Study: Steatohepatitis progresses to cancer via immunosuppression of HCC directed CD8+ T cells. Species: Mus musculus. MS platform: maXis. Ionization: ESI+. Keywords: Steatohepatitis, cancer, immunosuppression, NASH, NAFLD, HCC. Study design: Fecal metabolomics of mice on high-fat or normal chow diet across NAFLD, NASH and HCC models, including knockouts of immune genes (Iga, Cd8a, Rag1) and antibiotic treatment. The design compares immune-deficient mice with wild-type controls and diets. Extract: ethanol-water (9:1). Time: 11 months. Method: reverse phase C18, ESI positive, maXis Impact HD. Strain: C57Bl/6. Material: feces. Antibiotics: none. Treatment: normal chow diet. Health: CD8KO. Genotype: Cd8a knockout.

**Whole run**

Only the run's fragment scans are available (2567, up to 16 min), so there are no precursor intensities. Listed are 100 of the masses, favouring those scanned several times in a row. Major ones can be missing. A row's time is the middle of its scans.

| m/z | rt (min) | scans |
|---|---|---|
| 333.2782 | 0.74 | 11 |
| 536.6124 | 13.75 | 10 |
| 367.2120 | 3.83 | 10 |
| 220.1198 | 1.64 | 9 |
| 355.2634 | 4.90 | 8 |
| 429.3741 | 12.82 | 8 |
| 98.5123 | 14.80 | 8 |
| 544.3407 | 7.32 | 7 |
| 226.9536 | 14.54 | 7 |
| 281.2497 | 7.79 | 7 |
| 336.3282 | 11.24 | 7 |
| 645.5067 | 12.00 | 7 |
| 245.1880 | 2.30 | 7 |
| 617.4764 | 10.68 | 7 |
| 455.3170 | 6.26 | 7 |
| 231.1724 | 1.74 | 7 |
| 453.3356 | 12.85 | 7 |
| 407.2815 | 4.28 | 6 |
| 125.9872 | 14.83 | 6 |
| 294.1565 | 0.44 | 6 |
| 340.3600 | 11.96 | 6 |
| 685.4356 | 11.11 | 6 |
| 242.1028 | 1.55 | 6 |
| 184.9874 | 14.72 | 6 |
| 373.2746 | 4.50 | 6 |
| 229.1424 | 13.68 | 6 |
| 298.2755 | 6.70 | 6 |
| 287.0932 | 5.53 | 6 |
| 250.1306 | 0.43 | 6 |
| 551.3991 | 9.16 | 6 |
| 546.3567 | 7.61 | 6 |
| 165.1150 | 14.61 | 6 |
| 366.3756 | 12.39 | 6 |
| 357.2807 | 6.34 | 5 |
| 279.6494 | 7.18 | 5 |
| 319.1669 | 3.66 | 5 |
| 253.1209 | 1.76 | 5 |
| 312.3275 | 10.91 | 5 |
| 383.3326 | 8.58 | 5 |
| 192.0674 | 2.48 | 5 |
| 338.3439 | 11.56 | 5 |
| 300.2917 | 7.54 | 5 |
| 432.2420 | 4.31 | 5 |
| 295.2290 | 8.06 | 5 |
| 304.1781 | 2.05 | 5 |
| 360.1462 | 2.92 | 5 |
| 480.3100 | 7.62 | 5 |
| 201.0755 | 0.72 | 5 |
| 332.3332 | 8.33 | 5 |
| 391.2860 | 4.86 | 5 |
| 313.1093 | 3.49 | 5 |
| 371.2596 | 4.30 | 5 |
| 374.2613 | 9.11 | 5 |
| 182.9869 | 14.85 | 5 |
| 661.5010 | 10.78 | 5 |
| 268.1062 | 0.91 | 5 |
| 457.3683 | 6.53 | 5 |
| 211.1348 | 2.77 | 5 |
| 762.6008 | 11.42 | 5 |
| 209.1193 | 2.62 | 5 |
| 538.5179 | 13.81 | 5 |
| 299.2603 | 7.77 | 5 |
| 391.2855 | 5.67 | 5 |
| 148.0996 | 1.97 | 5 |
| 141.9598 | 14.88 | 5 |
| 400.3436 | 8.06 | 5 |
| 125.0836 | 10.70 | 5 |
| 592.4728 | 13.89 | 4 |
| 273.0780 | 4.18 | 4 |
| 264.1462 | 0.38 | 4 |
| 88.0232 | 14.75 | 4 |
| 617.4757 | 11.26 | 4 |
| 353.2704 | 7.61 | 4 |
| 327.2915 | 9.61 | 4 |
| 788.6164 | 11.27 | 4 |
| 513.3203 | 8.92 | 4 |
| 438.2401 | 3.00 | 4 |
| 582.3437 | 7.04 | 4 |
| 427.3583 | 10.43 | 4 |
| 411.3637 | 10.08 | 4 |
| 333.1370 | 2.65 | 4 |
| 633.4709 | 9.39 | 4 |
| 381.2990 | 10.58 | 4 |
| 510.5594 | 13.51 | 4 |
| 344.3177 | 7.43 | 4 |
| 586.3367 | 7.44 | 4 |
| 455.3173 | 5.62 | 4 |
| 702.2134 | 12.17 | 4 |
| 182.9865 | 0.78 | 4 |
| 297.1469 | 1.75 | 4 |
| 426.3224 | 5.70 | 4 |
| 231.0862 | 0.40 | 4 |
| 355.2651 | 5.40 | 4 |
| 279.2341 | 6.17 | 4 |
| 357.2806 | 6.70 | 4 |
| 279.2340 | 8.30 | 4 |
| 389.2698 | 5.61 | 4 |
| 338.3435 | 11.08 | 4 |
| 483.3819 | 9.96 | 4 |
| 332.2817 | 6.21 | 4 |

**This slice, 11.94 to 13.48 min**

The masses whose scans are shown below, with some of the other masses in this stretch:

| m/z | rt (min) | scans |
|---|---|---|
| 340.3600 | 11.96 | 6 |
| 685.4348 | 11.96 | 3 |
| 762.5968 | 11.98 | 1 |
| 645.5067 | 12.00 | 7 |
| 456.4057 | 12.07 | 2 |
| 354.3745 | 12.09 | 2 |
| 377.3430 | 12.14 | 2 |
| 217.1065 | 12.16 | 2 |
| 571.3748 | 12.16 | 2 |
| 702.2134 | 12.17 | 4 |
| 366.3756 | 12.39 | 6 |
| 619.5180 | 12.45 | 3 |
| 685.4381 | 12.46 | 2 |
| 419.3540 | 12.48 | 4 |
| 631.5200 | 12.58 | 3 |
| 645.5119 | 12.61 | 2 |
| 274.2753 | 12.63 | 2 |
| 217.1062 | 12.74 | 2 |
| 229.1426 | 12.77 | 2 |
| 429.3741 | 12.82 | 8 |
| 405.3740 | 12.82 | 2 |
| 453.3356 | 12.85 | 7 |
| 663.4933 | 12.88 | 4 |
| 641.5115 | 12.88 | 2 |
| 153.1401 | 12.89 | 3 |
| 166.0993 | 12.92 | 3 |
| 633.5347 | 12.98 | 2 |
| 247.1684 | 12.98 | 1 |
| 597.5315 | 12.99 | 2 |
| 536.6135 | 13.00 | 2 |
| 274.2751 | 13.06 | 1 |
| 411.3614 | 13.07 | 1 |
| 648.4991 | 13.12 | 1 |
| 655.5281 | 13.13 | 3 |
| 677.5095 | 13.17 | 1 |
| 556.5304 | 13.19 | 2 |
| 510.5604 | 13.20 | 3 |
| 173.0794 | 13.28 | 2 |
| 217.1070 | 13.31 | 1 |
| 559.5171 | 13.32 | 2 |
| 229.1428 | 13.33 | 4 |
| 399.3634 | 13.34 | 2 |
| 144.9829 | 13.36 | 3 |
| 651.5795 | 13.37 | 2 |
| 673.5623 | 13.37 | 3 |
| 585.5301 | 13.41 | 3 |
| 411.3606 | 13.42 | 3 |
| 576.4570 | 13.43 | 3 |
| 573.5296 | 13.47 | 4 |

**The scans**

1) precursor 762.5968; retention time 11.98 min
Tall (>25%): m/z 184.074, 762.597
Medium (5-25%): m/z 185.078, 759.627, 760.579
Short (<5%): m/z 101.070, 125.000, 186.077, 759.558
Probably PC 34:0, C42H84NO8P, as [M+H]+. A better scan would help confirm this.
Peak assignments: 762.597 precursor; 184.074 C5H15NO4P+

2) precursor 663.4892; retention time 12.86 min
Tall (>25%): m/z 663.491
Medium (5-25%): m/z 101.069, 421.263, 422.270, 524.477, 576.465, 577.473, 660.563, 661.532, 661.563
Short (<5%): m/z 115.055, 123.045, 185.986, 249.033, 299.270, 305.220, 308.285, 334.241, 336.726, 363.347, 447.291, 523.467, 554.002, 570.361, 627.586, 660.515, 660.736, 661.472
The ion is C36H68N2NaO7+. This ion alone may not settle the call.

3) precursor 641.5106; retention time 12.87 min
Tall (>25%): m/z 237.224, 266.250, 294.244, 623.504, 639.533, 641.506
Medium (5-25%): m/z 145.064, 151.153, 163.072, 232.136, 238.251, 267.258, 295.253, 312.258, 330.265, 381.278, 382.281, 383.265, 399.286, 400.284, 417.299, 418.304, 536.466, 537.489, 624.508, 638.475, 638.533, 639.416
Tentative composition C36H69N2O7+.
Peak assignments: 641.506 precursor; 623.504 C36H67N2O6+; 537.489 C34H65O4+; 536.466 C33H62NO4+; 417.299 C21H41N2O6+; 399.286 C21H39N2O5+; 381.278 C21H37N2O4+; 330.265 C18H36NO4+; 294.244 C18H32NO2+; 266.250 C17H32NO+; 237.224 C16H29O+; 232.136 C14H18NO2+; 163.072 C5H11N2O4+; 145.064 C10H9O+
Possible structures for C36H68N2O7 [M+H]+ (probability): CC(C)CCCCCCCCCCCC(=O)OC(CCCCCCCCCCC(C)C)CC(=O)NCC(=O)NC(CO)C(=O)O (0.10); Topostin D (D640), CCCCCCCCCCCCCC(CC(=O)NCC(=O)NC(CO)C(=O)O)OC(=O)CCCCCCCCCCCC(C)C (0.04); something else (0.86)

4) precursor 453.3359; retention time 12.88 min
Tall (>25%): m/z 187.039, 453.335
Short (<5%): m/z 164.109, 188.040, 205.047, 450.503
Tentative composition C30H45O3+. A better scan would help confirm this.
Peak assignments: 453.335 precursor; 187.039 C11H7O3+

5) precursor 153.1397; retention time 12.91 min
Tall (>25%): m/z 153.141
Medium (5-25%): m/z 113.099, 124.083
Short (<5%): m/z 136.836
The ion is C9H17N2+. A better scan would help confirm this.

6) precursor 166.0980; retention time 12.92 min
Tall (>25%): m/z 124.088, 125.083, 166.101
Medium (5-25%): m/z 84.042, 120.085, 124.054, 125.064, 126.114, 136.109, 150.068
C8H12N3O+; most likely C8H11N3O as [M+H]+. No structure assigned. A better scan would help confirm this.
Peak assignments: 150.068 C7H8N3O+; 124.088 C6H10N3+

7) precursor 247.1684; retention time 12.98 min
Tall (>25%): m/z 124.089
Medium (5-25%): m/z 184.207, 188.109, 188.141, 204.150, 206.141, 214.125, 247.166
Tentative composition C12H19N6+. A better scan would help confirm this.
Peak assignments: 247.166 precursor; 206.141 C10H16N5+; 124.089 C6H10N3+

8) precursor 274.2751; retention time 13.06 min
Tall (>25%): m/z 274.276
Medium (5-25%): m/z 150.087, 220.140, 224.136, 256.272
Tentative composition C16H36NO2+.

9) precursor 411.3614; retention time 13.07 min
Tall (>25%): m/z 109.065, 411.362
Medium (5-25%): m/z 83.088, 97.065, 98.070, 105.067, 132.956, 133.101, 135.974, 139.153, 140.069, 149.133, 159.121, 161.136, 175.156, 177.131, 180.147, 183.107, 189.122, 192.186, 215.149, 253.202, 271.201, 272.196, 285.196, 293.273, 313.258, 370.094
Tentative composition C29H47O+. A better scan would help confirm this.

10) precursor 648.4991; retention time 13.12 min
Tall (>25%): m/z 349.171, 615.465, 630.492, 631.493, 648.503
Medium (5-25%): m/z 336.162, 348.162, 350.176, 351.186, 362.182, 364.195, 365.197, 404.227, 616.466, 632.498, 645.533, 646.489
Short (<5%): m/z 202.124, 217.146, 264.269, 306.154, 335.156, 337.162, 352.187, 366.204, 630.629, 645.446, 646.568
Tentative composition C42H66NO4+.
Peak assignments: 648.503 precursor; 630.492 C42H64NO3+; 364.195 C23H26NO3+; 348.162 C22H22NO3+; 336.162 C21H22NO3+; 264.269 C18H34N+; 217.146 C11H21O4+; 202.124 C13H16NO+

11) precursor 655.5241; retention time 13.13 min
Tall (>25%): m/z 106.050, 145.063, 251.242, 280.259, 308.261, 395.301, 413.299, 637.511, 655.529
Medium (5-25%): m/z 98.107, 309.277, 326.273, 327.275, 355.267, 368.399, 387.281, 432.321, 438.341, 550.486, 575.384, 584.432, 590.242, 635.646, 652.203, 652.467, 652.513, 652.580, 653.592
Tentative composition C37H71N2O7+.
Peak assignments: 655.529 precursor; 550.486 C34H64NO4+; 438.341 C22H48NO7+; 413.299 C22H41N2O5+; 395.301 C20H43O7+; 355.267 C24H35O2+; 326.273 C19H36NO3+; 308.261 C19H34NO2+; 145.063 C5H9N2O3+; 106.050 C3H8NO3+
Possible structures for C37H70N2O7 [M+H]+ (probability): CC(C)CCCCCCCCCCCC(=O)OC(CCCCCCCCCCCC(C)C)CC(=O)NCC(=O)NC(CO)C(=O)O (0.38); NAGlySer 15:0/17:0, CCCCCCCCCCCCCCC(=O)OC(CCCCCCCC)CCCCCCCC(=O)NCC(=O)NC(CO)C(=O)O (0.08); CCCCCCCCCCCCCCCC(=O)OC(CCCCCCCCCCCCCC)C(=O)NCC(=O)NC(CO)C(=O)O (0.03); CCCC(C)CCCCCCCCCC(CC(=O)NCC(=O)NC(CO)C(=O)O)OC(=O)CCCCCCCCCCCC(C)C (0.03); something else (0.48)

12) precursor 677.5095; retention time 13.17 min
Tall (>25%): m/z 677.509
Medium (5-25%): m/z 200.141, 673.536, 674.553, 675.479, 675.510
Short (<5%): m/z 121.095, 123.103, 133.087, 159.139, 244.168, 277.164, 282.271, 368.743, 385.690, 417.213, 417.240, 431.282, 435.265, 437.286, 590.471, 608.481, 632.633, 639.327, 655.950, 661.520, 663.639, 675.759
The ion is C37H70N2NaO7+. This ion alone may not settle the call.

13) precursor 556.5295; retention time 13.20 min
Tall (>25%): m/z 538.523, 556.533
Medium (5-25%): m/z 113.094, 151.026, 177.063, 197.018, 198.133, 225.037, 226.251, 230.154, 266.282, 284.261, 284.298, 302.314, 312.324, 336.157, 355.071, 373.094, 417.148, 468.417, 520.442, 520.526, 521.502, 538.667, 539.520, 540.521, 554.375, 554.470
Tentatively the lipid Cer 34:0;O3 (C34H69NO4, [M+H]+).

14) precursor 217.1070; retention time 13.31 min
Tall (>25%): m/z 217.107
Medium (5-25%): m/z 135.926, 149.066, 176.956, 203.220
Reads as inorganic or metal-containing ion. A better scan would help confirm this.

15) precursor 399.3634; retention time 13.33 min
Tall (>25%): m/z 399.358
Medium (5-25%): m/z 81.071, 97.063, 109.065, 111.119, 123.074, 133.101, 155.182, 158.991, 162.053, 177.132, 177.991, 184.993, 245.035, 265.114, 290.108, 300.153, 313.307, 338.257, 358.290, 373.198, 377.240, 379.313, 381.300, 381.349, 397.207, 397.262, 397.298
Small ions: 155.182 C11H23+, 111.119 C8H15+.

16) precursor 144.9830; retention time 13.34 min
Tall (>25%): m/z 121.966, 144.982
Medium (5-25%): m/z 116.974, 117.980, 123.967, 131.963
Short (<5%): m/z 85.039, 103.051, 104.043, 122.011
The ion is C5H2N2NaS+. A better scan would help confirm this. Much of the strong signal is not assigned to this ion.

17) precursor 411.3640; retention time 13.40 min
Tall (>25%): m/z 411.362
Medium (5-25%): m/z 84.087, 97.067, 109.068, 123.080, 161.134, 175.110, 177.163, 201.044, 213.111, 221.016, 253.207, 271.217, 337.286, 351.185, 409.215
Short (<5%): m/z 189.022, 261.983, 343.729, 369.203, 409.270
Tentative composition C29H47O+. A better scan would help confirm this.

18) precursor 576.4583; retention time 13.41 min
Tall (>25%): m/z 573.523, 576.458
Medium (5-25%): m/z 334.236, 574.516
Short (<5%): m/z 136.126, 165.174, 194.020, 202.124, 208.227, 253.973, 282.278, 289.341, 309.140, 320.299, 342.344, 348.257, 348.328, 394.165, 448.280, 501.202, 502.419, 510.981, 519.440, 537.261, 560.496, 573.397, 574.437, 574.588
Tentative composition C33H63NNaO5+. This ion alone may not settle the call.

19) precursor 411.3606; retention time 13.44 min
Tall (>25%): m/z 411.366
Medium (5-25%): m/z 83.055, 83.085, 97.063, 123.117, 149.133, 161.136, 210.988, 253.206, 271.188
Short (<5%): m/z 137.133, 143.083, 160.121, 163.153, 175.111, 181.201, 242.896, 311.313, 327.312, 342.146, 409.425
Tentative composition C29H47O+. A better scan would help confirm this.

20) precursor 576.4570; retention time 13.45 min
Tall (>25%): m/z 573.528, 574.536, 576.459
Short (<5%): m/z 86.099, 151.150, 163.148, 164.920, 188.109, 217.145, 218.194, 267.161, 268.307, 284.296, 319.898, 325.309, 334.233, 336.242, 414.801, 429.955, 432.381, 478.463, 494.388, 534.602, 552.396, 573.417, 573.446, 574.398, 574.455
Tentative composition C33H63NNaO5+. This ion alone may not settle the call.

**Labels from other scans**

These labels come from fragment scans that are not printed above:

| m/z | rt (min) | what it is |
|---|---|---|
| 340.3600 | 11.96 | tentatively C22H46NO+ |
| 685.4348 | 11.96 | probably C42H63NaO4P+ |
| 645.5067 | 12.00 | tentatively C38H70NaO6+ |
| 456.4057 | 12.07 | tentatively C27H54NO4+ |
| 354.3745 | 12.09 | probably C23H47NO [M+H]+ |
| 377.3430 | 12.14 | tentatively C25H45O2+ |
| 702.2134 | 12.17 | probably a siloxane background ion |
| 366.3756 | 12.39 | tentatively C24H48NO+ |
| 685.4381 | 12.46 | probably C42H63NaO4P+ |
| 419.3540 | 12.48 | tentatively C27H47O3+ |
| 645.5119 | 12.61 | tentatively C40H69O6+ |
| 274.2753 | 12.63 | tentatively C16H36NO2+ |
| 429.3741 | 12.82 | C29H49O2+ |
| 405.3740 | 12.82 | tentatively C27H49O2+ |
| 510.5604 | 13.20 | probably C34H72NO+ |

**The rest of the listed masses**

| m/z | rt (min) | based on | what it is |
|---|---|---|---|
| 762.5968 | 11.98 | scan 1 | likely PC 34:0, C42H84NO8P [M+H]+ |
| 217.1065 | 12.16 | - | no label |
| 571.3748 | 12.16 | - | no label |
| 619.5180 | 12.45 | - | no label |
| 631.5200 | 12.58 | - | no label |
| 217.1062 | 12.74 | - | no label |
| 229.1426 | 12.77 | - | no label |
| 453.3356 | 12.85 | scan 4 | tentatively C30H45O3+ |
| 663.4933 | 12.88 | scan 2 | probably C36H68N2NaO7+ |
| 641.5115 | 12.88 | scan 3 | tentatively C36H69N2O7+ |
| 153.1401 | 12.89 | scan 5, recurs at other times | probably C9H17N2+ (perhaps background, or a peak's tail) |
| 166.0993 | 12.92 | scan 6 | probably C8H11N3O [M+H]+ |
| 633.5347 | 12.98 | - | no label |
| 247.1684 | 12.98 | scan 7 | tentatively C12H19N6+ |
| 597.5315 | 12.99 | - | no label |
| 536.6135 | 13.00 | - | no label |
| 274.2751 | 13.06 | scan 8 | tentatively C16H36NO2+ |
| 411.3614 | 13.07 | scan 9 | tentatively C29H47O+ |
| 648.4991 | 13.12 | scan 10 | tentatively C42H66NO4+ |
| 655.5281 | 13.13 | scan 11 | tentatively C37H71N2O7+ |
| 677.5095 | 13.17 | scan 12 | probably C37H70N2NaO7+ |
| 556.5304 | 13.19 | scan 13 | tentatively Cer 34:0;O3, C34H69NO4 [M+H]+ |
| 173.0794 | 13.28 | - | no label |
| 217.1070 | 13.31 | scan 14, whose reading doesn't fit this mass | no label |
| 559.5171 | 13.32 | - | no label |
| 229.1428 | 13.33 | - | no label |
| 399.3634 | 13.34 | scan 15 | no label |
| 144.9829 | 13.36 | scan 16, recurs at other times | probably C5H2N2NaS+ (the spectrum may be mixed) (perhaps background, or a peak's tail) |
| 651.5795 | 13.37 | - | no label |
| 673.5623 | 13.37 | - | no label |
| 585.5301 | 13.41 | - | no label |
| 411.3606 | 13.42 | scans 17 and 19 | tentatively C29H47O+ |
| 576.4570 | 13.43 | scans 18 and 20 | tentatively C33H63NNaO5+ |
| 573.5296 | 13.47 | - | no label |